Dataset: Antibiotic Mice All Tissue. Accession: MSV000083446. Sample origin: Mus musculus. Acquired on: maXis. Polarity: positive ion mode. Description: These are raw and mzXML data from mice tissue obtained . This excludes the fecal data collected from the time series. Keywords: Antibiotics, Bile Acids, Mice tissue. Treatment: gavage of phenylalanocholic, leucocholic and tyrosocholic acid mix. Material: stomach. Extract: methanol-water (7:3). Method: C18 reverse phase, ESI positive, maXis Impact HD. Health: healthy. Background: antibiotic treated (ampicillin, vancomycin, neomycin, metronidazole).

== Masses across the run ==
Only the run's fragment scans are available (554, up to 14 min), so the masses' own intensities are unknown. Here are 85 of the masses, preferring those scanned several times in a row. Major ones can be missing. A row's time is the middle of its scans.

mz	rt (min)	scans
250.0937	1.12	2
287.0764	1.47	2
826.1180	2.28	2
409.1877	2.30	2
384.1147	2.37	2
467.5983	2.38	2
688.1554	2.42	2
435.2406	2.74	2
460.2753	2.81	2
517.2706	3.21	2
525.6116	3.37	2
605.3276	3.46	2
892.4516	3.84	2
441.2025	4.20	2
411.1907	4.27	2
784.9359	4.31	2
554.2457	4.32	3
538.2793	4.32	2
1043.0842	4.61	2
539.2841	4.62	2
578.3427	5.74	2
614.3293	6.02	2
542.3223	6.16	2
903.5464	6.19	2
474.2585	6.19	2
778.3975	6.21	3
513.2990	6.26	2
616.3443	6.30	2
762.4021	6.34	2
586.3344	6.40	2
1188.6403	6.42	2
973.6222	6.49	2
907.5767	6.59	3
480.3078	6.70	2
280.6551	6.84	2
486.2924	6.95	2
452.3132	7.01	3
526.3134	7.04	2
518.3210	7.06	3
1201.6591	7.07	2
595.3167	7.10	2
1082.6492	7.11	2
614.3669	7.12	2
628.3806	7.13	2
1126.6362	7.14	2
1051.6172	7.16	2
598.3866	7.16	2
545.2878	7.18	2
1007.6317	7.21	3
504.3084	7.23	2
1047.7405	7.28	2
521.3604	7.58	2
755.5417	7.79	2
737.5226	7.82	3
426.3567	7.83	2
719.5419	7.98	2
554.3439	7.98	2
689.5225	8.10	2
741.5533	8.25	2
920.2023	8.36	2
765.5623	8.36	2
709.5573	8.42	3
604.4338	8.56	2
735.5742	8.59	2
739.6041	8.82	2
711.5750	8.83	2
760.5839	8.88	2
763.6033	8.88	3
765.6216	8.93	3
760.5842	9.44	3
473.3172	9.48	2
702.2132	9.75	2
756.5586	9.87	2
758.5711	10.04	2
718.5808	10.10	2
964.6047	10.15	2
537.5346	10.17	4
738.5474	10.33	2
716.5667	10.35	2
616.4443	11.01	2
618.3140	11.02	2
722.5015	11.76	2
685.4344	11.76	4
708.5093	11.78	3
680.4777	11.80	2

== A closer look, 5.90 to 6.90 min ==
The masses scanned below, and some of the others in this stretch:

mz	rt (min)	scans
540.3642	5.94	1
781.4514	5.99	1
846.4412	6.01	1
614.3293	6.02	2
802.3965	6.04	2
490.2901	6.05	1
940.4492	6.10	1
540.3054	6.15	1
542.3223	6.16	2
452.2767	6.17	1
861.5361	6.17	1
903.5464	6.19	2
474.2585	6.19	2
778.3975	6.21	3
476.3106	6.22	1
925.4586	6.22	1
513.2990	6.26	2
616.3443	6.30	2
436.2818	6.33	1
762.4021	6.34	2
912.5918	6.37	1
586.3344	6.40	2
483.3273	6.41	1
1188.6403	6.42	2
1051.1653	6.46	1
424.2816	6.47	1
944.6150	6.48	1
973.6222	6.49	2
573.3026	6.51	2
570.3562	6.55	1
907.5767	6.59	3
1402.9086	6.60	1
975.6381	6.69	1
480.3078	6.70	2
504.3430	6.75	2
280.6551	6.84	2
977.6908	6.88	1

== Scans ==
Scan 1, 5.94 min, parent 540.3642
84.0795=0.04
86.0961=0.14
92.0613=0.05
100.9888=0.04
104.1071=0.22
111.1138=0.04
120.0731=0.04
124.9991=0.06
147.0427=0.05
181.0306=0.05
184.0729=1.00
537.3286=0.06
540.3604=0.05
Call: Ion C26H55NO8P+, likely [M+H]+ of C26H54NO8P; structure open. Estimated probability 0.89.
Peaks: 540.3604: C26H55NO8P+ precursor; 184.0729: C5H15NO4P+; 124.9991: C2H6O4P+; 104.1071: C5H14NO+; 86.0961: C5H12N+

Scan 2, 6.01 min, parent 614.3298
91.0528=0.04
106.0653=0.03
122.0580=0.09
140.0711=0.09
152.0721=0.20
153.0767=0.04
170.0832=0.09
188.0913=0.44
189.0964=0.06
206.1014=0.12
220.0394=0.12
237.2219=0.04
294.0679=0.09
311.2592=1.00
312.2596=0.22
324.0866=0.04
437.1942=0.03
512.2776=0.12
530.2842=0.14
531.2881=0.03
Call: Ion formula probably C27H53NO12P+. Estimated probability 0.59.
Peaks: 512.2776: C26H43NO7P+; 311.2592: C22H33N+•; 206.1014: C8H16NO5+; 188.0913: C8H14NO4+; 140.0711: C7H10NO2+
Candidates for C27H52NO12P [M+H]+, with the chance of each: CCCCCCC=CCCCCCCCC(=O)OCC(O)COP(=O)(O)OCCNCC1(O)OCC(O)C(O)C1O (in silico): 0.09; CCCCCCC=CCCCCCCCC(=O)OC(CO)COP(=O)(O)OCCNCC1(O)OCC(O)C(O)C1O (in silico): 0.04; not listed: 0.87

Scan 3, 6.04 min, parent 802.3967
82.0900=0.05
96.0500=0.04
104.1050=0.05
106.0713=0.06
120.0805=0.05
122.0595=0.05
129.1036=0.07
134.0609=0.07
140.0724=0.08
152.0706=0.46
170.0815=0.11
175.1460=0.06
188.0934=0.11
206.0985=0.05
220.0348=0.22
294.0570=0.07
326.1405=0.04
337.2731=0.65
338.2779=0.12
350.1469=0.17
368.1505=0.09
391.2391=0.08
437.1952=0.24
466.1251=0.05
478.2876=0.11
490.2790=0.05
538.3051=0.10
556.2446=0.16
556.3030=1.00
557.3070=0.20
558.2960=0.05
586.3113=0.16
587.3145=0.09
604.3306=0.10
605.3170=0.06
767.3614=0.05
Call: Low-mass fragments fit 170.0815 C8H12NO3+, 152.0706 C8H10NO2+, 120.0805 C8H10N+. No formula scored well. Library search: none.

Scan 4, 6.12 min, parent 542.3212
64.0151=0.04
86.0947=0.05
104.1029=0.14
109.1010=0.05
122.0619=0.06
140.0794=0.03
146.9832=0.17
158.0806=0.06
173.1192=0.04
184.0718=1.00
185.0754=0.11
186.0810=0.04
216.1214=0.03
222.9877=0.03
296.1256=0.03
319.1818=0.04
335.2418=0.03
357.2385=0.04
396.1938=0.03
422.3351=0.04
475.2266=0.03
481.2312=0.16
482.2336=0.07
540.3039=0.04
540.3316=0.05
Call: Ion formula C28H49NO7P+; adduct and structure open. Estimated probability 0.99.
Peaks: 357.2385: C16H38O6P+; 158.0806: C7H12NO3+; 146.9832: C4H4O4P+; 109.1010: C8H13+

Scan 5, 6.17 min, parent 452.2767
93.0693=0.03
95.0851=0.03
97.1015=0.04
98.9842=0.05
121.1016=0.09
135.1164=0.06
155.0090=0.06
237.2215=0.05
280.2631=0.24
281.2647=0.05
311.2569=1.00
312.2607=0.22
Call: lysophosphatidylethanolamine; LPE 16:1; C21H42NO7P; [M+H]+.
Peaks: 311.2569: C19H35O3+; 280.2631: C18H34NO+; 237.2215: C16H29O+; 155.0090: C3H8O5P+; 135.1164: C10H15+; 121.1016: C9H13+; 98.9842: H4O4P+

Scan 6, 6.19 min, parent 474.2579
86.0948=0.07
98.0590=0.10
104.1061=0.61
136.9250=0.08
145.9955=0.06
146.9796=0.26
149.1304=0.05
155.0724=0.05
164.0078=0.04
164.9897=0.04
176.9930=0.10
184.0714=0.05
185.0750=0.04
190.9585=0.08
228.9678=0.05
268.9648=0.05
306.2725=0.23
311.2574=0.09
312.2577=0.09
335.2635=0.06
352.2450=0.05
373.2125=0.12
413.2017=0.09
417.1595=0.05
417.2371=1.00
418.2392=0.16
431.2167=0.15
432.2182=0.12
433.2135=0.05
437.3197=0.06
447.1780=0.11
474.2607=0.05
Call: Comes out with scan 5, and together they fit one molecule, C21H42NO7P, as [M+H]+ there and [M+Na]+ here. Probably LPC 13:1, C21H42NO7P, as [M+Na]+. Estimated probability 0.76.
Peaks: 474.2607: C21H42NNaO7P+ precursor; 431.2167: C19H37NaO7P+ (C2H5N lost); 352.2450: C18H35NNaO4+; 311.2574: C19H35O3+; 164.0078: C2H8NNaO4P+; 104.1061: C5H14NO+; 98.0590: C5H8NO+

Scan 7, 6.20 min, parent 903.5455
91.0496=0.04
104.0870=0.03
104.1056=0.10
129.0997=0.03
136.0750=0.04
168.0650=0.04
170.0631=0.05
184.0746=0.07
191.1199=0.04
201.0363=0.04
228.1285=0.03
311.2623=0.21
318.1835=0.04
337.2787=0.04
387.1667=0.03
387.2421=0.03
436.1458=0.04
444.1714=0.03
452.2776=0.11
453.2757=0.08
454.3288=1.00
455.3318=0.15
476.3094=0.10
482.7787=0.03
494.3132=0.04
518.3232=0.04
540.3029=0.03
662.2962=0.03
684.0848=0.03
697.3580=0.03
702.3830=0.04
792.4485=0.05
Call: Comes out with scan 5, and the two masses fit one molecule, C21H42NO7P, as [M+H]+ there and [2M+H]+ here. The ion is then C42H85N2O14P2+.
Peaks: 518.3232: C26H49NO7P+; 136.0750: C8H10NO+; 91.0496: C2H7N2O2+

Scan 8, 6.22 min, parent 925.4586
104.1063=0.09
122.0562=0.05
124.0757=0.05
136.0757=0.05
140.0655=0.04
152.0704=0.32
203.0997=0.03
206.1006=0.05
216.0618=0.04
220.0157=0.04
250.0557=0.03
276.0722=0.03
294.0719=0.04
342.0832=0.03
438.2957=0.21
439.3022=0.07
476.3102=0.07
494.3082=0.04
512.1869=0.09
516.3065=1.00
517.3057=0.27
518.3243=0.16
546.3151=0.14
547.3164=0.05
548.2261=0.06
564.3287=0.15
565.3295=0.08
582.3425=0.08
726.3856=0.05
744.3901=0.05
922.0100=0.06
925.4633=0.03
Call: Low-mass fragments fit 152.0704 C8H10NO2+, 136.0757 C8H10NO+, 124.0757 C7H10NO+, 104.1063 C5H14NO+. No formula scored well. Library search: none.

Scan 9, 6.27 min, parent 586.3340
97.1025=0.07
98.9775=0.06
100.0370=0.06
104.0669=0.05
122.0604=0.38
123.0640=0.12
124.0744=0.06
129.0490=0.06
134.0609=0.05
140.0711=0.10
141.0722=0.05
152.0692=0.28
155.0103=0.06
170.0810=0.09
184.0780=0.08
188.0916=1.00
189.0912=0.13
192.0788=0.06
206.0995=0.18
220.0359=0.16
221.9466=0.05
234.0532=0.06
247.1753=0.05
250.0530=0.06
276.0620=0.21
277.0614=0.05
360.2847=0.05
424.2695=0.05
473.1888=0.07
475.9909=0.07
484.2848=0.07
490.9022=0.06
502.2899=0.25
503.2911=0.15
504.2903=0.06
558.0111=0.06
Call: Low-mass fragments fit 170.0810 C8H12NO3+, 140.0711 C7H10NO2+, 122.0604 C7H8NO+. No formula scored well. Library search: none.

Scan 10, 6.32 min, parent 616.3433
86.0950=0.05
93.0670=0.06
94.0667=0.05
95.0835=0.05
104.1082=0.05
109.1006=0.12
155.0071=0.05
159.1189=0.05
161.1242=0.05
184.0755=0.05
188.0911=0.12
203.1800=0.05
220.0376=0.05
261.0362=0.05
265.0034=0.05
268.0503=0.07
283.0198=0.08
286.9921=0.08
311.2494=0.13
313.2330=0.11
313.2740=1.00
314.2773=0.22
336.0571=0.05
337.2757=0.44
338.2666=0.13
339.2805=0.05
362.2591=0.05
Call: Ion formula probably C27H55NO12P+. Estimated probability 0.66. Likely class: Glycerophospholipids.
Peaks: 338.2666: C20H36NO3+; 337.2757: C24H35N+•; 313.2740: C19H37O3+; 283.0198: C8H12O9P+; 261.0362: C6H14O9P+; 220.0376: C7H11NO5P+; 203.1800: C15H23+; 188.0911: C8H14NO4+; 184.0755: C12H10NO+; 109.1006: C8H13+

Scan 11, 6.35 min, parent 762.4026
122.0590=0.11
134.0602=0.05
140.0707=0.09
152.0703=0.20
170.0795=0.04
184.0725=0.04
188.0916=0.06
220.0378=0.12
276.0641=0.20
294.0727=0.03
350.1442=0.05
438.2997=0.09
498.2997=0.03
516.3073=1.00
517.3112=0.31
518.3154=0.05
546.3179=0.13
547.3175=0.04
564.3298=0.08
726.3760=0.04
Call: Low-mass fragments fit 152.0703 C8H10NO2+, 140.0707 C7H10NO2+. No formula scored well. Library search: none.

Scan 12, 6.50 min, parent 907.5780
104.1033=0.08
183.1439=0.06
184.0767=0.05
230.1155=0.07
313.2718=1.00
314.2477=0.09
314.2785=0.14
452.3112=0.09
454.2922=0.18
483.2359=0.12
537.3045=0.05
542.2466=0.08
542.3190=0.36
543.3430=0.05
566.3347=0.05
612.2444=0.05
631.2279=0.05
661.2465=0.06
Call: Ion formula probably C42H89N2O14P2+. Estimated probability 0.73.
Peaks: 542.2466: C19H46NO12P2+; 452.3112: C22H47NO6P+; 314.2477: C21H32NO+; 313.2718: C19H37O3+; 230.1155: C7H21NO5P+

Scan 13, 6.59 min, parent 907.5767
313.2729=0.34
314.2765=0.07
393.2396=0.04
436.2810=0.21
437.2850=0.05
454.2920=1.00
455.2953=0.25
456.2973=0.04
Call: Ion formula C42H89N2O14P2+; adduct and structure open. Estimated probability 1.00.
Peaks: 436.2810: C21H43NO6P+; 313.2729: C19H37O3+

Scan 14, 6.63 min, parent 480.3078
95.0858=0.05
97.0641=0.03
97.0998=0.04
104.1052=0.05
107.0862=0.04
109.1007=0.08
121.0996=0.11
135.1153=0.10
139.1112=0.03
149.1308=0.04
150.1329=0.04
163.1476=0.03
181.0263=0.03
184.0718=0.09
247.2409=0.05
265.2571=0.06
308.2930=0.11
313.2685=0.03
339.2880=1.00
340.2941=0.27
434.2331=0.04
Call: Ion formula C23H47NO7P+; adduct and structure open. Estimated probability 1.00. Likely class: Glycerophospholipids.
Peaks: 339.2880: C21H39O3+; 308.2930: C20H38NO+; 247.2409: C18H31+; 109.1007: C8H13+; 95.0858: C7H11+

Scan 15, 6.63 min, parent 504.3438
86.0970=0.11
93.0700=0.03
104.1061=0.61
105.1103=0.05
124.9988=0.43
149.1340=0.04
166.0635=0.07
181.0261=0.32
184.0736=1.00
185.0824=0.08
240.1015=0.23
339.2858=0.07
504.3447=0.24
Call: Tentatively the lipid LPC O-18:3 (C26H50NO6P, [M+H]+). Estimated probability 0.54.
Peaks: 504.3447: C26H51NO6P+ precursor; 184.0736: C5H15NO4P+; 181.0261: C5H10O5P+; 124.9988: C2H6O4P+; 104.1061: C5H14NO+; 86.0970: C5H12N+

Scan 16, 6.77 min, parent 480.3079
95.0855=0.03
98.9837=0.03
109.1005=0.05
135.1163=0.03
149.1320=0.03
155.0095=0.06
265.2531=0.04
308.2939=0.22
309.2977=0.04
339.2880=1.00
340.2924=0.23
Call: lysophosphatidylethanolamine; LPE 18:1; C23H46NO7P; [M+H]+. Double-bond position and branching are not determined.
Peaks: 339.2880: C21H39O3+; 308.2939: C20H38NO+; 155.0095: C3H8O5P+; 109.1005: C8H13+

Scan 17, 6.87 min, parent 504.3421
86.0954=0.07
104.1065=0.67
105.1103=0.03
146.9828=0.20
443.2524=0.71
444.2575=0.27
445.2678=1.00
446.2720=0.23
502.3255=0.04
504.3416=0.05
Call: Tentatively the lipid LPC O-16:0 (C24H52NO6P, [M+Na]+). Estimated probability 0.62.
Peaks: 504.3416: C24H52NNaO6P+ precursor; 445.2678: C21H43NaO6P+ (C3H9N lost); 104.1065: C5H14NO+; 86.0954: C5H12N+

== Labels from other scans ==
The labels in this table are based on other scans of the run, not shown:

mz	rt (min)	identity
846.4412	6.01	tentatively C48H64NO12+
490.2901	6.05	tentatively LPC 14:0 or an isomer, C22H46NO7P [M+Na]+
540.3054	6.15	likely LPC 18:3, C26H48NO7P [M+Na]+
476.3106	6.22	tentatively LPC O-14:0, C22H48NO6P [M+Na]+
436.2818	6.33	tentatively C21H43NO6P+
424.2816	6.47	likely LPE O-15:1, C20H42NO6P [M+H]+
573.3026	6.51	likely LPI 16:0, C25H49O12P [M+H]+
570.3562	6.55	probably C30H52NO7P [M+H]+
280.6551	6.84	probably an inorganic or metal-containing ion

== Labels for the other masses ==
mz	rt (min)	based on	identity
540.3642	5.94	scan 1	probably C26H54NO8P [M+H]+
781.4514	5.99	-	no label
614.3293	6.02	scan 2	tentatively C27H53NO12P+
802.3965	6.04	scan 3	no label
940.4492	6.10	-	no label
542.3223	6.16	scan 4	C28H49NO7P+
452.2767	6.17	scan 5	LPE 16:1, C21H42NO7P [M+H]+
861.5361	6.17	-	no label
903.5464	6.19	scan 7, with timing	probably [2M+H]+ of the molecule that gives 452.2767 (LPE 16:1)
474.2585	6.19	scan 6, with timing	probably [M+Na]+ of the molecule that gives 452.2767 (LPE 16:1)
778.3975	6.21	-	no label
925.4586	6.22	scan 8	no label
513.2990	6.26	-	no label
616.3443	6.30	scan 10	tentatively C27H55NO12P+
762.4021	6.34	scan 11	no label
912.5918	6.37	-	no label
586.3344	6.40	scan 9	no label
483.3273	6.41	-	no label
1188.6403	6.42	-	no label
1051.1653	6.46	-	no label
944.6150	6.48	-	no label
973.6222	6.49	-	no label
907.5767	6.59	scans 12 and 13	tentatively C42H89N2O14P2+
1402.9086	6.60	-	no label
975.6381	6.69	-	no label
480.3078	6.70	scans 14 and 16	LPE 18:1, C23H46NO7P [M+H]+
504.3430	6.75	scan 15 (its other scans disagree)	tentatively LPC O-18:3, C26H50NO6P [M+H]+
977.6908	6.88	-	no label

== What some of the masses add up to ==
- At 6.17 min, 3 masses probably come from one molecule, LPE 16:1 (C21H42NO7P): 452.2767 [M+H]+, 474.2585 [M+Na]+ and 903.5464 [2M+H]+.